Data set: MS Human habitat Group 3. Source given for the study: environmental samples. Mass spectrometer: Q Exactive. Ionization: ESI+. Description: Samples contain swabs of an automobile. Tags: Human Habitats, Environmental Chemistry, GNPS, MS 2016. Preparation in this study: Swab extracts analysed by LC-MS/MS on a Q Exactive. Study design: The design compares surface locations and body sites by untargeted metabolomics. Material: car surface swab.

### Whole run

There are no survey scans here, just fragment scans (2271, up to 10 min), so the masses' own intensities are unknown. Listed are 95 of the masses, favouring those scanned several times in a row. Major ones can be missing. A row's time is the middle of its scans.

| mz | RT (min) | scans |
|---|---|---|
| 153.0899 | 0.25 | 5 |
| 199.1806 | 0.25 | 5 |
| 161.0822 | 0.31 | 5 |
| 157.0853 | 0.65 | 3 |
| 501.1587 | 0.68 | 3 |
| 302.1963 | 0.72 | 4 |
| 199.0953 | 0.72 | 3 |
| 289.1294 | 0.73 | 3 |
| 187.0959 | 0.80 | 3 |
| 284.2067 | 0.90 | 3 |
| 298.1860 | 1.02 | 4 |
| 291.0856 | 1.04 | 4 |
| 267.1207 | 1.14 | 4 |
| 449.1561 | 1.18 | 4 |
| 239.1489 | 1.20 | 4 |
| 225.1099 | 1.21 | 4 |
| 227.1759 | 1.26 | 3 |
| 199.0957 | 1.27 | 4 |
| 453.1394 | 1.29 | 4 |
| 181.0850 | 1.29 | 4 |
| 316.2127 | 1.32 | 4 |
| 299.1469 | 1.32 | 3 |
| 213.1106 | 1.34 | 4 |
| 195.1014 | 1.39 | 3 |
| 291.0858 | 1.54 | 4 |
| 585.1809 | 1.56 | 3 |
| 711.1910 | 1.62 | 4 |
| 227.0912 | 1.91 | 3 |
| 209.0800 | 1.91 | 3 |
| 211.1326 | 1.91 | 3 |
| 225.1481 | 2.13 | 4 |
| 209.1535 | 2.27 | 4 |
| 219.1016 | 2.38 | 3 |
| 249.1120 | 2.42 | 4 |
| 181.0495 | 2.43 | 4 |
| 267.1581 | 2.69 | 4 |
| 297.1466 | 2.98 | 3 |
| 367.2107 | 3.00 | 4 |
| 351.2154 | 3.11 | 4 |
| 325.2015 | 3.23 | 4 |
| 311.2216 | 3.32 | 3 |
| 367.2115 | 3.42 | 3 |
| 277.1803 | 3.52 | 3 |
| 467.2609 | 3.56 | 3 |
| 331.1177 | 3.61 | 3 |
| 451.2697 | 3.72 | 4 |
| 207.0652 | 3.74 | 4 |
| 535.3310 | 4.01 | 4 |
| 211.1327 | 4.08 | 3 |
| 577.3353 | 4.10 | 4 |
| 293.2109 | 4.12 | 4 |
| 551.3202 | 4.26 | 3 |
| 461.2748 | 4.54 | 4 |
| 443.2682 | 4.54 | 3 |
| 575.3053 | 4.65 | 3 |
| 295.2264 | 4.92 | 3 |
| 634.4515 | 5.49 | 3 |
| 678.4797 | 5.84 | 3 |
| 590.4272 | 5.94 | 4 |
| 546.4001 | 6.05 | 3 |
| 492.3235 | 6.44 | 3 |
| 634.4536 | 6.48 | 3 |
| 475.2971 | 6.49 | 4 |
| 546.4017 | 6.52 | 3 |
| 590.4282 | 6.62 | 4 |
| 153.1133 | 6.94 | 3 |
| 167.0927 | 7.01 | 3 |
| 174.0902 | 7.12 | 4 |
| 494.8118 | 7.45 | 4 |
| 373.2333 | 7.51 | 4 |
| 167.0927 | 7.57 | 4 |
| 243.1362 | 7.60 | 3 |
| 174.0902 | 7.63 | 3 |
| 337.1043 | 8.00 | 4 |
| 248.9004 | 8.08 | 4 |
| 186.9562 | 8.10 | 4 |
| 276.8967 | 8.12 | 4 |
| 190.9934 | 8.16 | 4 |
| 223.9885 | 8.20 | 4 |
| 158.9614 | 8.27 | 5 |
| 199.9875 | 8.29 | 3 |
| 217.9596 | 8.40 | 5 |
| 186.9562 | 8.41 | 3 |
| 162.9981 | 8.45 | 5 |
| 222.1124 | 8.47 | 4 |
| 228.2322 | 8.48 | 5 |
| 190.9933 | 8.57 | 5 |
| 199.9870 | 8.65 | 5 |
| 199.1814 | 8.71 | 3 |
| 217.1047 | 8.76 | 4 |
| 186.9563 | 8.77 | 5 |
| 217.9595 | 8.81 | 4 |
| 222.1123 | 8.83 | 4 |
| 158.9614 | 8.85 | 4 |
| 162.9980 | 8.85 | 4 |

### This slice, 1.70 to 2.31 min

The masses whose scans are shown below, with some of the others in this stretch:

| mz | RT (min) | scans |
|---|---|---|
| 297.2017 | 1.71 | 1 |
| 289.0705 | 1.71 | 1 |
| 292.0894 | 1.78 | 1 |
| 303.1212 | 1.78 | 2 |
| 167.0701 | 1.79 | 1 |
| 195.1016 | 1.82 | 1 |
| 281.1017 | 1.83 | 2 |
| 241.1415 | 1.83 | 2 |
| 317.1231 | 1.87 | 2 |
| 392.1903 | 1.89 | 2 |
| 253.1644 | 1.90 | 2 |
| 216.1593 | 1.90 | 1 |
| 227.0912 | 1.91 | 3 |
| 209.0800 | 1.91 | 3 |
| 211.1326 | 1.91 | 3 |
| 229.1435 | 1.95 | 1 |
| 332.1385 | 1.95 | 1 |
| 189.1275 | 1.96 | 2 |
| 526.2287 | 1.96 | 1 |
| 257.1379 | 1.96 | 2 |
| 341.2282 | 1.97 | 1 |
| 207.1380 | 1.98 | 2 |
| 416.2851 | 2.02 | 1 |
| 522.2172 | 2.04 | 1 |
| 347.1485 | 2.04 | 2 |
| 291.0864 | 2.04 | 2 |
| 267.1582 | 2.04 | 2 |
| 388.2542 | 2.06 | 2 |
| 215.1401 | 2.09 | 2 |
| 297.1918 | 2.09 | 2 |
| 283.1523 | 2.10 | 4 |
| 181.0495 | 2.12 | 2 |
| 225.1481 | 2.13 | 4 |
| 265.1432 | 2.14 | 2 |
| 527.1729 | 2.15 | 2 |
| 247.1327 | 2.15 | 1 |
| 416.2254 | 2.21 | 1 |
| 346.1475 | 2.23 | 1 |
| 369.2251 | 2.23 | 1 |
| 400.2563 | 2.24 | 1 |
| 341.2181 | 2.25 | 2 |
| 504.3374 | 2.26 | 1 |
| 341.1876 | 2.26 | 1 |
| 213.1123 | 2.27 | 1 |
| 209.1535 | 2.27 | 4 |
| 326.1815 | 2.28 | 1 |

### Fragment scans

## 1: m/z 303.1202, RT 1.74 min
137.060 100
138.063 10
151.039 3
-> Ranked ion formulas (unconfirmed): C10H24O8P+, score 0.45; C15H20NaO5+, score 0.14.

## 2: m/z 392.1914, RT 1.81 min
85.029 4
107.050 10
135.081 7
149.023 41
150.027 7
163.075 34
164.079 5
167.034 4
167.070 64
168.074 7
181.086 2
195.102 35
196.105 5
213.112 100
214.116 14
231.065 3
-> [M+NH4]+ of C17H26O9; a weak lead is Dihydrosyringin, COc1cc(CCCO)cc(OC)c1OC1OC(CO)C(O)C(O)C1O or something close to it.

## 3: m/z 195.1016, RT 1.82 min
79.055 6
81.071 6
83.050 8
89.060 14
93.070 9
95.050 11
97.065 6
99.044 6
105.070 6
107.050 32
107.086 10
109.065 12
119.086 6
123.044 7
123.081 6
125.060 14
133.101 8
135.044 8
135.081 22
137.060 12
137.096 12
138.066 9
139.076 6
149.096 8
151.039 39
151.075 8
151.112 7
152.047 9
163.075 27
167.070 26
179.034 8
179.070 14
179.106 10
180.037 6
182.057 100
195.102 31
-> Composition C11H15O3+; not identified further.

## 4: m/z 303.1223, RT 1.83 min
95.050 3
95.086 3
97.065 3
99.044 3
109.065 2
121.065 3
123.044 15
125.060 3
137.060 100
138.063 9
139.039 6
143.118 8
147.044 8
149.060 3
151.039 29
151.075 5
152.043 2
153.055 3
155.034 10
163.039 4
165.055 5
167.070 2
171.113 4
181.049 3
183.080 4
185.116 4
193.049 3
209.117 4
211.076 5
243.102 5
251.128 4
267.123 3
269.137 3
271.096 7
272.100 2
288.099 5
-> C17H19O5+; most likely C17H18O5 as [M+H]+. No structure assigned.

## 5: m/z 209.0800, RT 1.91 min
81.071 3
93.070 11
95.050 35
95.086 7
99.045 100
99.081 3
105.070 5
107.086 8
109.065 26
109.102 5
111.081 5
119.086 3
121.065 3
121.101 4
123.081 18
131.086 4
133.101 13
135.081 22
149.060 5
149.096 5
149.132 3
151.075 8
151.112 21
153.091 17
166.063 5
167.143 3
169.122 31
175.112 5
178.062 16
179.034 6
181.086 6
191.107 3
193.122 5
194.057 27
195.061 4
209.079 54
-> Low-mass fragments fit 109.065 C7H9O+, 107.086 C8H11+, 99.045 C5H7O2+, 95.050 C6H7O+, 93.070 C7H9+.

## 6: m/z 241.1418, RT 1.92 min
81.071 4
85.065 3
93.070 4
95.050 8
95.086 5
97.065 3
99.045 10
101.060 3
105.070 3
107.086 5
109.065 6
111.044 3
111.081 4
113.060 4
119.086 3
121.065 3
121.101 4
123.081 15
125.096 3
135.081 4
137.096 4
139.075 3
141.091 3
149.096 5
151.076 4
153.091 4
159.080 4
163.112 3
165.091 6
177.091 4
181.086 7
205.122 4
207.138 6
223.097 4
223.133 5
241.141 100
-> Neutral losses: H2O to 223.133, 2 H2O to 205.122. Low-mass fragments fit 149.096 C10H13O+, 137.096 C9H13O+, 111.081 C7H11O+, 109.065 C7H9O+, 107.086 C8H11+.

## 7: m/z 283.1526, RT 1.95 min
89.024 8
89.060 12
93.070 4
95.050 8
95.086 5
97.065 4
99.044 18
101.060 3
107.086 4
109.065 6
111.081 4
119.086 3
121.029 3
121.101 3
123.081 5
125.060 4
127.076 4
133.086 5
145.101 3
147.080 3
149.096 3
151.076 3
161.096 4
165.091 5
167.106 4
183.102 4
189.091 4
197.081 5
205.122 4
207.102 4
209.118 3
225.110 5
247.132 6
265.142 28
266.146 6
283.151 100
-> C13H24NaO5+; most likely C13H24O5 as [M+Na]+. No structure assigned.

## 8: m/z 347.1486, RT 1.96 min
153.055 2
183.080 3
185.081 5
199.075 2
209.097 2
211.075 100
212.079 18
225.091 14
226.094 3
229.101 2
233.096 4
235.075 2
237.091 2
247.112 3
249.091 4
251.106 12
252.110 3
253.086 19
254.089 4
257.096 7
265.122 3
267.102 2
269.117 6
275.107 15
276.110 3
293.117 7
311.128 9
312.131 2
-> [M+H]+ of C19H22O6; a weak lead is Oc1ccc2cc1-c1cc(ccc1O)CC(O)C(O)CC(O)C(O)C2 or something close to it.
Possible structures for C19H22O6 [M+H]+ (probability): Oc1ccc2cc1-c1cc(ccc1O)CC(O)C(O)CC(O)C(O)C2 (0.35); Oc1ccc2cc1-c1cc(ccc1O)CC(O)C(O)C(O)CC(O)C2 (0.11); not listed (0.54)

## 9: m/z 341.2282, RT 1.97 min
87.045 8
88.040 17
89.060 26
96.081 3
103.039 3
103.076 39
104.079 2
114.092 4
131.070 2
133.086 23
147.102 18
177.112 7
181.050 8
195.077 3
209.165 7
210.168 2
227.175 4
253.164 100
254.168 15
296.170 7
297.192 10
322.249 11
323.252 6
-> Ranked ion formulas (unconfirmed): C14H33N2O7+, score 0.10. Low-mass fragments fit 147.102 C7H15O3+, 103.076 C5H11O2+, 89.060 C4H9O2+, 88.040 C3H6NO2+, 87.045 C4H7O2+. Commonly read as 89.060 (polyethylene glycol unit), though other structures fit.

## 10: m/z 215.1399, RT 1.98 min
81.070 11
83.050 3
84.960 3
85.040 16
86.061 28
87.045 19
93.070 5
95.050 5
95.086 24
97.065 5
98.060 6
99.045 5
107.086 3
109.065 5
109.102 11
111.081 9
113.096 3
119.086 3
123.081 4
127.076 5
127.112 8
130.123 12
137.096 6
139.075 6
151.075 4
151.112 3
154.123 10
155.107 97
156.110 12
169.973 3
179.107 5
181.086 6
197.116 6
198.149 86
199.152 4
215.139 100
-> [M+H]+ of C10H18N2O3; best candidate, uncertain: Dethiobiotin, CC1NC(=O)NC1CCCCCC(=O)O.
Possible structures for C10H18N2O3 [M+H]+ (probability): Dethiobiotin, CC1NC(=O)NC1CCCCCC(=O)O (0.61); not listed (0.39)

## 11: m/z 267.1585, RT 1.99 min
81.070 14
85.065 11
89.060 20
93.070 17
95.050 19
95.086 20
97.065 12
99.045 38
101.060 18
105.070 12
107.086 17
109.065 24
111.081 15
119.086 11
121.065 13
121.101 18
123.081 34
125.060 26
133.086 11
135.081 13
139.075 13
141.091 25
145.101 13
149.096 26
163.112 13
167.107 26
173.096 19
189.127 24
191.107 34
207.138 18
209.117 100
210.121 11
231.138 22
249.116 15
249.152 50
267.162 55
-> Neutral losses: 2 H2O to 231.138, C2H4O2 to 207.138, C6H10O4 to 121.101. Low-mass fragments fit 149.096 C10H13O+, 141.091 C8H13O2+, 125.060 C7H9O2+, 109.065 C7H9O+, 99.045 C5H7O2+.

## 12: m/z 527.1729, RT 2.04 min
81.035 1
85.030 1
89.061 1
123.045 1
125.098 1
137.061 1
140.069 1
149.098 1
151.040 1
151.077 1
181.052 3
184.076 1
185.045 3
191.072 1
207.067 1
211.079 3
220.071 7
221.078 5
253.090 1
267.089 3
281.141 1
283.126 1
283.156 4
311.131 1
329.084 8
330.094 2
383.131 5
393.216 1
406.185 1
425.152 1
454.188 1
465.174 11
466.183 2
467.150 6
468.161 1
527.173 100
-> C22H32NaO13+; most likely C22H32O13 as [M+Na]+. No structure assigned.
Possible structures for C22H32O13 [M+Na]+ (probability): COc1cc(CC(O)CO)ccc1OC1OC(COC(=O)CC(C)(O)CC(=O)O)C(O)C(O)C1O (in silico) (0.10); not listed (0.90)

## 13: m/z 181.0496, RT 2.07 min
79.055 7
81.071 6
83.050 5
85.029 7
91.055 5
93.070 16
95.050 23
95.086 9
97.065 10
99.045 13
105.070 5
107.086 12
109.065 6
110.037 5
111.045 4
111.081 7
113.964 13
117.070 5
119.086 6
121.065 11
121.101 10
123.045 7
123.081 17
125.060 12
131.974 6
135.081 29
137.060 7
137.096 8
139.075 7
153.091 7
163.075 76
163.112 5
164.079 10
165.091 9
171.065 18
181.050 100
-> Composition C9H9O4+; not identified further. Possibly formed in the source.

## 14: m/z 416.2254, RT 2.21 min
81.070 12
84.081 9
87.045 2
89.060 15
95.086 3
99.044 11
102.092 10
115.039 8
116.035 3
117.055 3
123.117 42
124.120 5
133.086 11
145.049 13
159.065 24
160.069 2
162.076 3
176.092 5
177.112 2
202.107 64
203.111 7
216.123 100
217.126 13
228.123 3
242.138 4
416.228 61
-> Ranked ion formulas (unconfirmed): C18H35NNaO8+, score 0.19. Low-mass fragments fit 123.117 C9H15+, 102.092 C5H12NO+, 99.044 C5H7O2+, 89.060 C4H9O2+, 81.070 C6H9+. Commonly read as 89.060 (polyethylene glycol unit), though other structures fit.

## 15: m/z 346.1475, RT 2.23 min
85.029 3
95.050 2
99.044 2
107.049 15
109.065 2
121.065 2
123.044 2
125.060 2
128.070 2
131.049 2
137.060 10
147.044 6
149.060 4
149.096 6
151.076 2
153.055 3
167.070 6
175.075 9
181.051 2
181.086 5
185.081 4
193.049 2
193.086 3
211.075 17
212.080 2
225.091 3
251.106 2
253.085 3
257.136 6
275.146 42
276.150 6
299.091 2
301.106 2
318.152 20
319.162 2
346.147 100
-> Probably not a sample metabolite as such: calcium adduct ion, CaC13H28N3O3S+.

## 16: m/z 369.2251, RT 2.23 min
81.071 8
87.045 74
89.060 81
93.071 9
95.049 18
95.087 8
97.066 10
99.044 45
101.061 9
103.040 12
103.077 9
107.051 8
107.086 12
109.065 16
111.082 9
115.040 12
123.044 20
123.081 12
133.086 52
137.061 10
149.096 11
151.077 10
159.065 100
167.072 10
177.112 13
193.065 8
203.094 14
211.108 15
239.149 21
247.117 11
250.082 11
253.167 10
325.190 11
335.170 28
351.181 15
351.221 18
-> Low-mass fragments fit 159.065 C7H11O4+, 123.044 C7H7O2+, 99.044 C5H7O2+, 89.060 C4H9O2+, 87.045 C4H7O2+. Commonly read as 89.060 (polyethylene glycol unit), though other structures fit.

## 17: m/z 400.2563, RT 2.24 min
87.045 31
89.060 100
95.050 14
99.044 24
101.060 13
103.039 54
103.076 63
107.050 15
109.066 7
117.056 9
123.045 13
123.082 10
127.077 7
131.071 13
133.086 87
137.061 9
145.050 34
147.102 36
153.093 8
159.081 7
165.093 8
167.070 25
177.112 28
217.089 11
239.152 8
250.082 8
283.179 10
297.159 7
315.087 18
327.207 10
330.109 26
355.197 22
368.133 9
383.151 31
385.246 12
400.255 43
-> Low-mass fragments fit 147.102 C7H15O3+, 145.050 C6H9O4+, 103.076 C5H11O2+, 103.039 C4H7O3+, 89.060 C4H9O2+. Commonly read as 89.060 (polyethylene glycol unit), though other structures fit.

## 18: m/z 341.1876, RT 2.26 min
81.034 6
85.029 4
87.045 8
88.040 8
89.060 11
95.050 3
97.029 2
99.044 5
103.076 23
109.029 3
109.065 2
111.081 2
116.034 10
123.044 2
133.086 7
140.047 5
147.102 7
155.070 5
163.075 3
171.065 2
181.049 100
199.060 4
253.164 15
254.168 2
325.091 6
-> Ranked ion formulas (unconfirmed): C18H30O4P+, score 0.52. If right, neutral C18H29O4P, [M+H]+. Low-mass fragments fit 103.076 C5H11O2+, 89.060 C4H9O2+, 87.045 C4H7O2+.

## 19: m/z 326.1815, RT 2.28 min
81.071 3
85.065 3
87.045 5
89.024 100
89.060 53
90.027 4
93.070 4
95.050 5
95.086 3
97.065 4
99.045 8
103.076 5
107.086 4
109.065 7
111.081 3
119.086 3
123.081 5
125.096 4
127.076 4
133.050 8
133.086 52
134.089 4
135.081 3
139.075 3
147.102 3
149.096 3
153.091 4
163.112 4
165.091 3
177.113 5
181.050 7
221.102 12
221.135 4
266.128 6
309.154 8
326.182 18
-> [M+NH4]+ of C13H24O8; best candidate, uncertain: 1,3,6,9,12,15,18-heptaoxacycloicosan-2-one, O=C1OCCOCCOCCOCCOCCOCCO1.
Possible structures for C13H24O8 [M+NH4]+ (probability): 1,3,6,9,12,15,18-heptaoxacycloicosan-2-one, O=C1OCCOCCOCCOCCOCCOCCO1 (0.69); not listed (0.31)

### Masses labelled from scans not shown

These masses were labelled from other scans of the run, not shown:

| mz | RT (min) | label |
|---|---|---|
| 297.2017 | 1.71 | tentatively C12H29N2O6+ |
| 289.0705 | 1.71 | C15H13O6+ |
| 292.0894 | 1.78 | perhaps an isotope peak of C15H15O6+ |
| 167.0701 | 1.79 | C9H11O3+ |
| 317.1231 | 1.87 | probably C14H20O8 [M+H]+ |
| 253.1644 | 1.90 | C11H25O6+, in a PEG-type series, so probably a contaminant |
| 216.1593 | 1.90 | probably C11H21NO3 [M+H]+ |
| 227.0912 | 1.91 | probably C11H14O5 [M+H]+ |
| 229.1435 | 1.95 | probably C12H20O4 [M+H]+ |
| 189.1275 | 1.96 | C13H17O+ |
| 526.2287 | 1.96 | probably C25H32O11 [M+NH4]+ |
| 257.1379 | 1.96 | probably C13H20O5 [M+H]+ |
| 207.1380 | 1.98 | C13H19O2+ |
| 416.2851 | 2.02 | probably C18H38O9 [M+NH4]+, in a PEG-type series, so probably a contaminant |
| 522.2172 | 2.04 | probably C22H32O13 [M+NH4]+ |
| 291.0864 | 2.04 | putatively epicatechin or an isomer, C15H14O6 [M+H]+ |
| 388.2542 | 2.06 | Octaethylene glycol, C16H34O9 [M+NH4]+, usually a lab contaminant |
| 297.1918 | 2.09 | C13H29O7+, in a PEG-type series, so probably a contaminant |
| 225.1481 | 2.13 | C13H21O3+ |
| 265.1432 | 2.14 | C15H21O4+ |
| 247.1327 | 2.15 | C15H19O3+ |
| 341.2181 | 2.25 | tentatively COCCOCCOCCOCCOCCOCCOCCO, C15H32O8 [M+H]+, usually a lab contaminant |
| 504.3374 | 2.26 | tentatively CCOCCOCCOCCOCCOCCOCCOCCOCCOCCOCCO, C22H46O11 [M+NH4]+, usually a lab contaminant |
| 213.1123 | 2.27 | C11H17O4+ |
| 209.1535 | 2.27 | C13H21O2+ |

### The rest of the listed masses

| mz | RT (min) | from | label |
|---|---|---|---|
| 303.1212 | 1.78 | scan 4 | probably C17H18O5 [M+H]+ |
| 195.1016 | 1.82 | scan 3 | C11H15O3+ |
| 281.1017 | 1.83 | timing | probably [M+H-2H2O]+ of the molecule that gives 317.1231 (C14H20O8) |
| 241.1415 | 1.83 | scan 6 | unknown |
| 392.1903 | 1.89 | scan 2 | tentatively Dihydrosyringin or an isomer, C17H26O9 [M+NH4]+ |
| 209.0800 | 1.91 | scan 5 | unknown |
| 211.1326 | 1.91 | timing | probably [M+H-H2O]+ of the molecule that gives 229.1435 (C12H20O4) |
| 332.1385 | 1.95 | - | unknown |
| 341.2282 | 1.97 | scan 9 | unknown |
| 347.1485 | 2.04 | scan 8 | tentatively Oc1ccc2cc1-c1cc(ccc1O)CC(O)C(O)CC(O)C(O)C2 or an isomer, C19H22O6 [M+H]+ |
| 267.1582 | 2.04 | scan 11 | unknown |
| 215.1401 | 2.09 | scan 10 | tentatively Dethiobiotin, C10H18N2O3 [M+H]+ |
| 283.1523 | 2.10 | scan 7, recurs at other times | probably C13H24O5 [M+Na]+ (perhaps background, or a peak's tail) |
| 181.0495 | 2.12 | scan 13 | probably C9H9O4+ |
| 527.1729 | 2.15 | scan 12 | probably C22H32O13 [M+Na]+ |
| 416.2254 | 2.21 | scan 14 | unknown |
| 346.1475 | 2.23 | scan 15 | probably a calcium adduct ion |
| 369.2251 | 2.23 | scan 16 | unknown |
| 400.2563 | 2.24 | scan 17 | unknown |
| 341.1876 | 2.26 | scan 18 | unknown |
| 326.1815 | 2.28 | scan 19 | tentatively 1,3,6,9,12,15,18-heptaoxacycloicosan-2-one, C13H24O8 [M+NH4]+, usually a lab contaminant |

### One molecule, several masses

- At 1.87 min, 2 masses probably come from one molecule, C14H20O8: 317.1231 [M+H]+ and 281.1017 [M+H-2H2O]+.
- At 1.95 min, 2 masses probably come from one molecule, C12H20O4: 229.1435 [M+H]+ and 211.1326 [M+H-H2O]+.